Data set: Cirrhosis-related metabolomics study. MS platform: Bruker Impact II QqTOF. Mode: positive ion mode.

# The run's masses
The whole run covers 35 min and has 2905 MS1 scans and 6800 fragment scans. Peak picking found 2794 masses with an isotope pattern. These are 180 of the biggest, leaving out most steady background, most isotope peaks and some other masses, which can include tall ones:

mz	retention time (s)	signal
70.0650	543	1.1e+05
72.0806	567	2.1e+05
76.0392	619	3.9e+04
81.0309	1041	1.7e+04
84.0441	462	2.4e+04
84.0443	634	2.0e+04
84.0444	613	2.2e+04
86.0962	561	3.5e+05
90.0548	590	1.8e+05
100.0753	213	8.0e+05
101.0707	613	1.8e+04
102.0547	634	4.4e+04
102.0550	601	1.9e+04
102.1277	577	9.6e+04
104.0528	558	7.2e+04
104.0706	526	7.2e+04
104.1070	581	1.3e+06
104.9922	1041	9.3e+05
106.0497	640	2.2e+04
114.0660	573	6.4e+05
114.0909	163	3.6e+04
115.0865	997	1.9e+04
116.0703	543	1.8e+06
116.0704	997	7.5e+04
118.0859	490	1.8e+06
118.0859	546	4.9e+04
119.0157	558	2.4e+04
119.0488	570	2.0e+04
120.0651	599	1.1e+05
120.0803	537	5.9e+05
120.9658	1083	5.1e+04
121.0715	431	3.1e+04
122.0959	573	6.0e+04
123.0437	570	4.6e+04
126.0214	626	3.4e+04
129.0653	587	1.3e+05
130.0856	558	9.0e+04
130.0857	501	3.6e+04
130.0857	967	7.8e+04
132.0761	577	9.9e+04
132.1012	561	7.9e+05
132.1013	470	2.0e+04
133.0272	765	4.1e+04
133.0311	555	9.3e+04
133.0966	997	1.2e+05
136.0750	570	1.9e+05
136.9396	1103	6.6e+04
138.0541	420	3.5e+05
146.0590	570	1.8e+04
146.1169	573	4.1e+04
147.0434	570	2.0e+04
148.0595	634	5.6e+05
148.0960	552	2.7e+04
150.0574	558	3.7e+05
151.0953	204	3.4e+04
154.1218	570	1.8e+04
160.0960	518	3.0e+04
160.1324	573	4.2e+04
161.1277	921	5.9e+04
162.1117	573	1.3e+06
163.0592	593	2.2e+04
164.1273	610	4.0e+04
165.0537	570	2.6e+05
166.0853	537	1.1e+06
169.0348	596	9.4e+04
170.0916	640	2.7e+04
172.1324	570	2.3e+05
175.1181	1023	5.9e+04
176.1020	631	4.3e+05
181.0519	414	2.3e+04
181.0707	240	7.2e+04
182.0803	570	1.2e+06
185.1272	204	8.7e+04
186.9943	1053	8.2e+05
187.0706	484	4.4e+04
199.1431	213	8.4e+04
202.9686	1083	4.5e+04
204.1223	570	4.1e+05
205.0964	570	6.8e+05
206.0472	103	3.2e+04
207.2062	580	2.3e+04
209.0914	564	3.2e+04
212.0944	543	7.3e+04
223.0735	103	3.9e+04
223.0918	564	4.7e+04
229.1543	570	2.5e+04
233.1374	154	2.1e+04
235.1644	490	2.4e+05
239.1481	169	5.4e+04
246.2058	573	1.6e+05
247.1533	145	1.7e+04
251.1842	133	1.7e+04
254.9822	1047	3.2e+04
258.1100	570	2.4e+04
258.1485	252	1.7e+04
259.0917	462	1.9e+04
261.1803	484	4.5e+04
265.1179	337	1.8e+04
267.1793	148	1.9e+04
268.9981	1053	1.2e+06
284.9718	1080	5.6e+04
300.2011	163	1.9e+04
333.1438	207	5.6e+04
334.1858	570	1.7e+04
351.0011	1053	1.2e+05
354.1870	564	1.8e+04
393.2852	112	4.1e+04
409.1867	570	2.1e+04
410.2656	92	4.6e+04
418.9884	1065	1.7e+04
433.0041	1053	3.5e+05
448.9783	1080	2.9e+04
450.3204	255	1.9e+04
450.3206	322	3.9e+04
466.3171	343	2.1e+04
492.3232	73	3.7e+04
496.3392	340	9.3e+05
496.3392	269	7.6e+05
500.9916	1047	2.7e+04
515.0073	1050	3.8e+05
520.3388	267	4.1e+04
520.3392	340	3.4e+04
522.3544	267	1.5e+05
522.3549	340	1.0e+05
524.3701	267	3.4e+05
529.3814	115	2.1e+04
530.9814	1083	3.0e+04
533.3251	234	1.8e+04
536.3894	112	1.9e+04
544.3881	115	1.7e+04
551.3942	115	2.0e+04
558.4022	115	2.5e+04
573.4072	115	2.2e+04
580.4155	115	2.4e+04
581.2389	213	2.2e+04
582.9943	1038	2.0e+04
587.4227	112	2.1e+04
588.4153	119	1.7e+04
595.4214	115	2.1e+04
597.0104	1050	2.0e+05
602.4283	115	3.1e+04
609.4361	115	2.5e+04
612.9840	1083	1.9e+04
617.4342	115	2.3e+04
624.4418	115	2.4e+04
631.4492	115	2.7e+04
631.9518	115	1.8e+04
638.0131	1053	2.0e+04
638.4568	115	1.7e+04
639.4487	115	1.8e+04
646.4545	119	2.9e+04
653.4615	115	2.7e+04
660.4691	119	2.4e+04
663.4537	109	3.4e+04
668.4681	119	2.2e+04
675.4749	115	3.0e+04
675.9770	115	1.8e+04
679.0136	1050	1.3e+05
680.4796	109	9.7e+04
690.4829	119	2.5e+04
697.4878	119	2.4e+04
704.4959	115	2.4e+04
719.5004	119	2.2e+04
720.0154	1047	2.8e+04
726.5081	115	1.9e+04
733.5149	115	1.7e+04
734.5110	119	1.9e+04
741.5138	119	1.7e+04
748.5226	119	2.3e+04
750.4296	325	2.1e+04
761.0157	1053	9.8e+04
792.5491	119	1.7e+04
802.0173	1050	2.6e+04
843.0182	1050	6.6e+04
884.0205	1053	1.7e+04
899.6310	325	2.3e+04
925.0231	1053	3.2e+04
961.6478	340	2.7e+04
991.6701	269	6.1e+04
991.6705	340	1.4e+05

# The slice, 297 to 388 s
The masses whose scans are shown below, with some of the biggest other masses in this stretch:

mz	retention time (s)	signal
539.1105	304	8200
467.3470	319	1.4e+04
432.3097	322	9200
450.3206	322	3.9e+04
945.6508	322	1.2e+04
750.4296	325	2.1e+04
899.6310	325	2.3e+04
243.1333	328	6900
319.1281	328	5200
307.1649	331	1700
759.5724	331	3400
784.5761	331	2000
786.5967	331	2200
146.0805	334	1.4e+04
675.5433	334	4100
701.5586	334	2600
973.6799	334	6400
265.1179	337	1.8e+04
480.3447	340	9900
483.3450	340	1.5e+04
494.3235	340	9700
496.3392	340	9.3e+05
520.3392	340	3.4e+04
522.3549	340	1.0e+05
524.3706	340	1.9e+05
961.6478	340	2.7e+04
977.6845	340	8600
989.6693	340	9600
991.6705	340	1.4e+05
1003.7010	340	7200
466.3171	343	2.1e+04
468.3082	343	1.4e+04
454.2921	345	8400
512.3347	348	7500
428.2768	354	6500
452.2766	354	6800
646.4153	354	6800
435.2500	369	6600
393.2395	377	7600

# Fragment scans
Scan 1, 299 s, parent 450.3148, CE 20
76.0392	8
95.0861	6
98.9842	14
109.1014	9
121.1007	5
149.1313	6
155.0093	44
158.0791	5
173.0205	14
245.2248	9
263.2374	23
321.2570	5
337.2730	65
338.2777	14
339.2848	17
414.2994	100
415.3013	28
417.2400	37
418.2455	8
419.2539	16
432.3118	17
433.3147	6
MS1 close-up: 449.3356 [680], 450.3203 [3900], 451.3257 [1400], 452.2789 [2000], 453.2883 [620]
[M+H]+ of C26H43NO5; a weak lead is Glycoursodeoxycholic acid, CC(CCC(=O)NCC(=O)O)C1CCC2C3C(O)CC4CC(O)CCC4(C)C3CCC12C or something close to it.
Candidates for C26H43NO5 [M+H]+, with the chance of each:
- Glycoursodeoxycholic acid, CC(CCC(=O)NCC(=O)O)C1CCC2C3C(O)CC4CC(O)CCC4(C)C3CCC12C: 7%
- glycodeoxycholic acid, CC(CCC(=O)NCC(=O)O)C1CCC2C3CCC4CC(O)CCC4(C)C3CC(O)C12C: 7%
- other: 86%
Fragment ions:
- 76.0392 C2H6NO2+
- 95.0861 C7H11+
- 109.1014 C8H13+
- 121.1007 C9H13+
- 149.1313 C11H17+
- 158.0791 C7H12NO3+
- 245.2248 C18H29+
- 263.2374 C18H31O+
- 321.2570 C24H33+
- 337.2730 C21H37O3+
- 339.2848 C21H39O3+
- 414.2994 C26H40NO3+ (loss of 2 H2O)
- 432.3118 C26H42NO4+ (loss of H2O)

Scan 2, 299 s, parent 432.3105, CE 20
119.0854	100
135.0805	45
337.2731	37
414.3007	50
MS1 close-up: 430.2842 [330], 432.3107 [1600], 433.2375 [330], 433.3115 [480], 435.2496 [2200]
Elutes with scan 1, and the two masses fit one molecule, C26H43NO5, as [M+H]+ there and [M+H-H2O]+ here. So this ion is probably C26H42NO4+.
Fragment ions:
- 119.0854 C9H11+
- 135.0805 C9H11O+
- 337.2731 C21H37O3+ (loss of C5H5NO)
- 414.3007 C26H40NO3+ (loss of H2O)

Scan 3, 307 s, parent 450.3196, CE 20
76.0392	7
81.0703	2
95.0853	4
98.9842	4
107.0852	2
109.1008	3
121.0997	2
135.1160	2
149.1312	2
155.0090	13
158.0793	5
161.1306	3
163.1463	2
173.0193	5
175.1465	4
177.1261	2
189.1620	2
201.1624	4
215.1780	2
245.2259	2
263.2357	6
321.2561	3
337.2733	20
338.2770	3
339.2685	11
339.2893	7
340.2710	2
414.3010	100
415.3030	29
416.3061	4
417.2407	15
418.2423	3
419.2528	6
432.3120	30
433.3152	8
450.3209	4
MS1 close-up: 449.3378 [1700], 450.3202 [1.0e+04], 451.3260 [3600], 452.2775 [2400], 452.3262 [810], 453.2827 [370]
Glycoursodeoxycholic acid, CC(CCC(=O)NCC(=O)O)C1CCC2C3C(O)CC4CC(O)CCC4(C)C3CCC12C or a close isomer (C26H43NO5, [M+H]+).
Fragment ions:
- 76.0392 C2H6NO2+
- 95.0853 C7H11+
- 158.0793 C7H12NO3+
- 263.2357 C18H31O+
- 337.2733 C21H37O3+
- 339.2685 C24H35O+
- 339.2893 C21H39O3+
- 414.3010 C26H40NO3+ (loss of 2 H2O)
- 432.3120 C26H42NO4+ (loss of H2O)
- 450.3209 C26H44NO5+ (precursor)

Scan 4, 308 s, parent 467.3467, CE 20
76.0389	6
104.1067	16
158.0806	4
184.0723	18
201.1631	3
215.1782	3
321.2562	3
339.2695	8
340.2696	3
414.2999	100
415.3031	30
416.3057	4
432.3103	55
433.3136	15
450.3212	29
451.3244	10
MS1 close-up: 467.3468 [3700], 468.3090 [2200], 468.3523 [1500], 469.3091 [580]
Elutes with scan 3, and the two masses fit one molecule, C26H43NO5, as [M+H]+ there and [M+NH4]+ here. Glycoursodeoxycholic acid, CC(CCC(=O)NCC(=O)O)C1CCC2C3C(O)CC4CC(O)CCC4(C)C3CCC12C or a close isomer (C26H43NO5, [M+NH4]+).
Fragment ions:
- 76.0389 C2H6NO2+
- 104.1067 C5H14NO+
- 158.0806 C7H12NO3+
- 339.2695 C24H35O+
- 414.2999 C26H40NO3+ (loss of 2 H2O + NH3)
- 432.3103 C26H42NO4+ (loss of H2O + NH3)
- 450.3212 C26H44NO5+ (loss of NH3)

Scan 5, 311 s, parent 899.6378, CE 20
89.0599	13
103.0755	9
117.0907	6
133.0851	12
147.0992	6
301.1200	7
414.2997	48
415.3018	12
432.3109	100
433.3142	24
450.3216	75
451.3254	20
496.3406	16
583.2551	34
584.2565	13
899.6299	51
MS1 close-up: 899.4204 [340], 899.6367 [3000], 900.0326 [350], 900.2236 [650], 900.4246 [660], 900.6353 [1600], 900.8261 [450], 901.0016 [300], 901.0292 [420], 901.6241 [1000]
Comes out with scan 3, and together they fit one molecule, C26H43NO5, as [M+H]+ there and [2M+H]+ here. The ion is then C52H87N2O10+.
Fragment ions:
- 103.0755 C5H11O2+
- 117.0907 C6H13O2+
- 414.2997 C26H40NO3+
- 432.3109 C26H42NO4+
- 450.3216 C26H44NO5+
- 496.3406 C31H46NO4+
- 899.6299 C52H87N2O10+ (precursor)

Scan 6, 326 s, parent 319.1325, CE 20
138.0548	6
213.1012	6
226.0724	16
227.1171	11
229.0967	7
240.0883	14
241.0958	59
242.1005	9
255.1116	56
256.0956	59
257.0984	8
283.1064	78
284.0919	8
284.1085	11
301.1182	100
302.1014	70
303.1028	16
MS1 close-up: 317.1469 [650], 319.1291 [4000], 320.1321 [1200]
Ion C16H19N2O5+, likely [M+H]+ of C16H18N2O5; structure open.
Candidates for C16H18N2O5 [M+H]+, with the chance of each:
- C=CC1=C(C)C(=O)NC1(O)C=C1NC(=O)C(CCC(=O)O)=C1C: 19%
- C=CC1=C(C)C(=O)NC1=CC1(O)NC(=O)C(CCC(=O)O)=C1C: 8%
- C=CC1=C(C)C(O)(C=C2NC(=O)C(CCC(=O)O)=C2C)NC1=O: 6%
- other: 67%
Fragment ions:
- 138.0548 C7H8NO2+
- 213.1012 C13H13N2O+
- 226.0724 C10H12NO5+ (loss of C6H7N)
- 227.1171 C14H15N2O+ (loss of C2H4O4)
- 229.0967 C13H13N2O2+ (loss of C3H6O3)
- 241.0958 C14H13N2O2+ (loss of C2H6O3)
- 255.1116 C15H15N2O2+ (loss of CH2O2 + H2O)
- 256.0956 C15H14NO3+ (loss of CH5NO2)
- 283.1064 C16H15N2O3+ (loss of 2 H2O)
- 284.0919 C16H14NO4+ (loss of H2O + NH3)
- 301.1182 C16H17N2O4+ (loss of H2O)
- 302.1014 C16H16NO5+ (loss of NH3)

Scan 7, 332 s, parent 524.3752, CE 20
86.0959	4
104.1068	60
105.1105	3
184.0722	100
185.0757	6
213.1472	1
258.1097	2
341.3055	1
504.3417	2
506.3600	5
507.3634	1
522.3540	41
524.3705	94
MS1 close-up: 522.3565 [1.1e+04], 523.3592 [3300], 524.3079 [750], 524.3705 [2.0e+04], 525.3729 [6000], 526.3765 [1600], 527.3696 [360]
Composition C26H55NO7P+; not identified further.
Fragment ions:
- 104.1068 C5H14NO+
- 184.0722 C5H15NO4P+
- 506.3600 C26H53NO6P+ (loss of H2O)
- 524.3705 C26H55NO7P+ (precursor)

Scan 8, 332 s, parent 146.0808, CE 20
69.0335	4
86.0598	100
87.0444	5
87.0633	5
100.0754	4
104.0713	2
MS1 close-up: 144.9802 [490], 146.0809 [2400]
Likely 4-acetamidobutanoate, CC(=O)NCCCC(=O)O (C6H11NO3, [M+H]+).
Candidates for C6H11NO3 [M+H]+, with the chance of each:
- 4-acetamidobutanoate, CC(=O)NCCCC(=O)O: 76%
- other: 24%
Fragment ions:
- 69.0335 C4H5O+ (loss of C2H7NO2)
- 86.0598 C4H8NO+ from *CCNC(C)=O
- 87.0444 C4H7O2+ from *CCCC(=O)O

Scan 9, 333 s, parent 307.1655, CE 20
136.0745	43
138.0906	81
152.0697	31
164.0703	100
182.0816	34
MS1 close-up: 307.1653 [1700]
Composition C16H23N2O4+; not identified further.
Fragment ions:
- 136.0745 C8H10NO+
- 138.0906 C8H12NO+
- 152.0697 C8H10NO2+
- 164.0703 C9H10NO2+
- 182.0816 C9H12NO3+

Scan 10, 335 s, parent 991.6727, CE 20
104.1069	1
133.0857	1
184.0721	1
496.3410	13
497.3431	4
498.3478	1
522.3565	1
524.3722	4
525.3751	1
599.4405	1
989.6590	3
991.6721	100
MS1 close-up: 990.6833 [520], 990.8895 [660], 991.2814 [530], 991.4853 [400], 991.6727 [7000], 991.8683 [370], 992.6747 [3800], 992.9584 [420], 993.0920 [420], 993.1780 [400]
Best ion formula, uncertain: C48H101N2O14P2+.
Fragment ions:
- 104.1069 C5H14NO+
- 184.0721 C5H15NO4P+
- 991.6721 C48H101N2O14P2+ (precursor)

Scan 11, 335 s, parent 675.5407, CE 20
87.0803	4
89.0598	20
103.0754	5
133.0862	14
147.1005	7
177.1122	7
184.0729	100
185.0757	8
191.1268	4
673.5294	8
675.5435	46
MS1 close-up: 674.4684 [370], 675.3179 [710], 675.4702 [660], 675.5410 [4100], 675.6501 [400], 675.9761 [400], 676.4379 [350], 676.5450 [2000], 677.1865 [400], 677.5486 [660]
Likely the lipid SM 32:1;O2 (C37H75N2O6P, [M+H]+).
Fragment ions:
- 87.0803 C5H11O+
- 103.0754 C5H11O2+
- 147.1005 C7H15O3+
- 184.0729 C5H15NO4P+
- 675.5435 C37H76N2O6P+ (precursor)

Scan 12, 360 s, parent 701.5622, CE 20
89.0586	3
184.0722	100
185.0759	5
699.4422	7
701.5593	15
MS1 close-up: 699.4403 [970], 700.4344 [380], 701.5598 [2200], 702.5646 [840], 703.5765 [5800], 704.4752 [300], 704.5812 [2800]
Likely the lipid SM 34:2;O2 (C39H77N2O6P, [M+H]+). This scan alone may not settle the call.
Fragment ions:
- 184.0722 C5H15NO4P+
- 701.5593 C39H78N2O6P+ (precursor)

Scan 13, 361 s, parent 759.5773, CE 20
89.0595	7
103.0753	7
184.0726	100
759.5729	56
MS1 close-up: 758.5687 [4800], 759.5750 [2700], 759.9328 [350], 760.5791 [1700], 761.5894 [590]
Best ion formula, uncertain: C42H81NO8P+. The selected precursor is its M+1 isotope peak.

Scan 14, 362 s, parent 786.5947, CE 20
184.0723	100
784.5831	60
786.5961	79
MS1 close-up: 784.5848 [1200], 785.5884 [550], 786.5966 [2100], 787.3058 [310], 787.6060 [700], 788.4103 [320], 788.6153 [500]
Composition C44H85NO8P+; not identified further. This scan alone may not settle the call.
Fragment ions:
- 184.0723 C5H15NO4P+
- 786.5961 C44H85NO8P+ (precursor)

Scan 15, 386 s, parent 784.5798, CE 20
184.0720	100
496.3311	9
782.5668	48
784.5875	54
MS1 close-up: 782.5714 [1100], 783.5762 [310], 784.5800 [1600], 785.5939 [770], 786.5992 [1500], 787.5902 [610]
Ion C44H83NO8P+, likely [M+H]+ of C44H82NO8P; structure open.
Fragment ions:
- 184.0720 C5H15NO4P+
- 784.5875 C44H83NO8P+ (precursor)

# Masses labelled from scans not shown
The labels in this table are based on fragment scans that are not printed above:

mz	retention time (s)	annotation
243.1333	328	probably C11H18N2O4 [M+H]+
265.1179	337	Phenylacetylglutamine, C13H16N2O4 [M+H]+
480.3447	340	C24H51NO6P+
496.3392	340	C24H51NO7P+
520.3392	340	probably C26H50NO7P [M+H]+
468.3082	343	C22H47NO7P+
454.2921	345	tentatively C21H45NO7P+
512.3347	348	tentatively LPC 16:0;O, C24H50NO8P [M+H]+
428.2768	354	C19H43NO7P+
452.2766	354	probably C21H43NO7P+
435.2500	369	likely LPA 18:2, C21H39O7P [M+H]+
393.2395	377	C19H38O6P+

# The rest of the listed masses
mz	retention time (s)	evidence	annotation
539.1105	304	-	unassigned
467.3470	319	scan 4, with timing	probably [M+NH4]+ of the molecule that gives 450.3206 (Glycoursodeoxycholic acid or an isomer)
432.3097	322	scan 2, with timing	probably [M+H-H2O]+ of the molecule that gives 450.3206 (Glycoursodeoxycholic acid or an isomer)
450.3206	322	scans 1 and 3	Glycoursodeoxycholic acid or an isomer, C26H43NO5 [M+H]+
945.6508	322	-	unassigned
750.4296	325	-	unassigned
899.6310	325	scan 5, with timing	probably [2M+H]+ of the molecule that gives 450.3206 (Glycoursodeoxycholic acid or an isomer)
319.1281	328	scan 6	probably C16H18N2O5 [M+H]+
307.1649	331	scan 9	C16H23N2O4+
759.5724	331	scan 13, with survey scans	probably an isotope peak of 758.5662
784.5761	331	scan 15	probably C44H82NO8P [M+H]+
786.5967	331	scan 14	probably C44H85NO8P+
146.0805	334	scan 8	likely 4-acetamidobutanoate, C6H11NO3 [M+H]+
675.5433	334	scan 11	likely SM 32:1;O2, C37H75N2O6P [M+H]+
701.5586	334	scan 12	likely SM 34:2;O2, C39H77N2O6P [M+H]+
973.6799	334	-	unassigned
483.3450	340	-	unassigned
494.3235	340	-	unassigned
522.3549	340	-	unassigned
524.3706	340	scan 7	C26H55NO7P+
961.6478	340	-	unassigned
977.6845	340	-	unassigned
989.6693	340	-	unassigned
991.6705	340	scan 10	tentatively C48H101N2O14P2+
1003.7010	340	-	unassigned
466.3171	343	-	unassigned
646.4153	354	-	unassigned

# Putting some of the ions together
- At 322 s, 4 masses probably come from one molecule, Glycoursodeoxycholic acid or an isomer (C26H43NO5): 450.3206 [M+H]+, 467.3470 [M+NH4]+, 432.3097 [M+H-H2O]+ and 899.6310 [2M+H]+.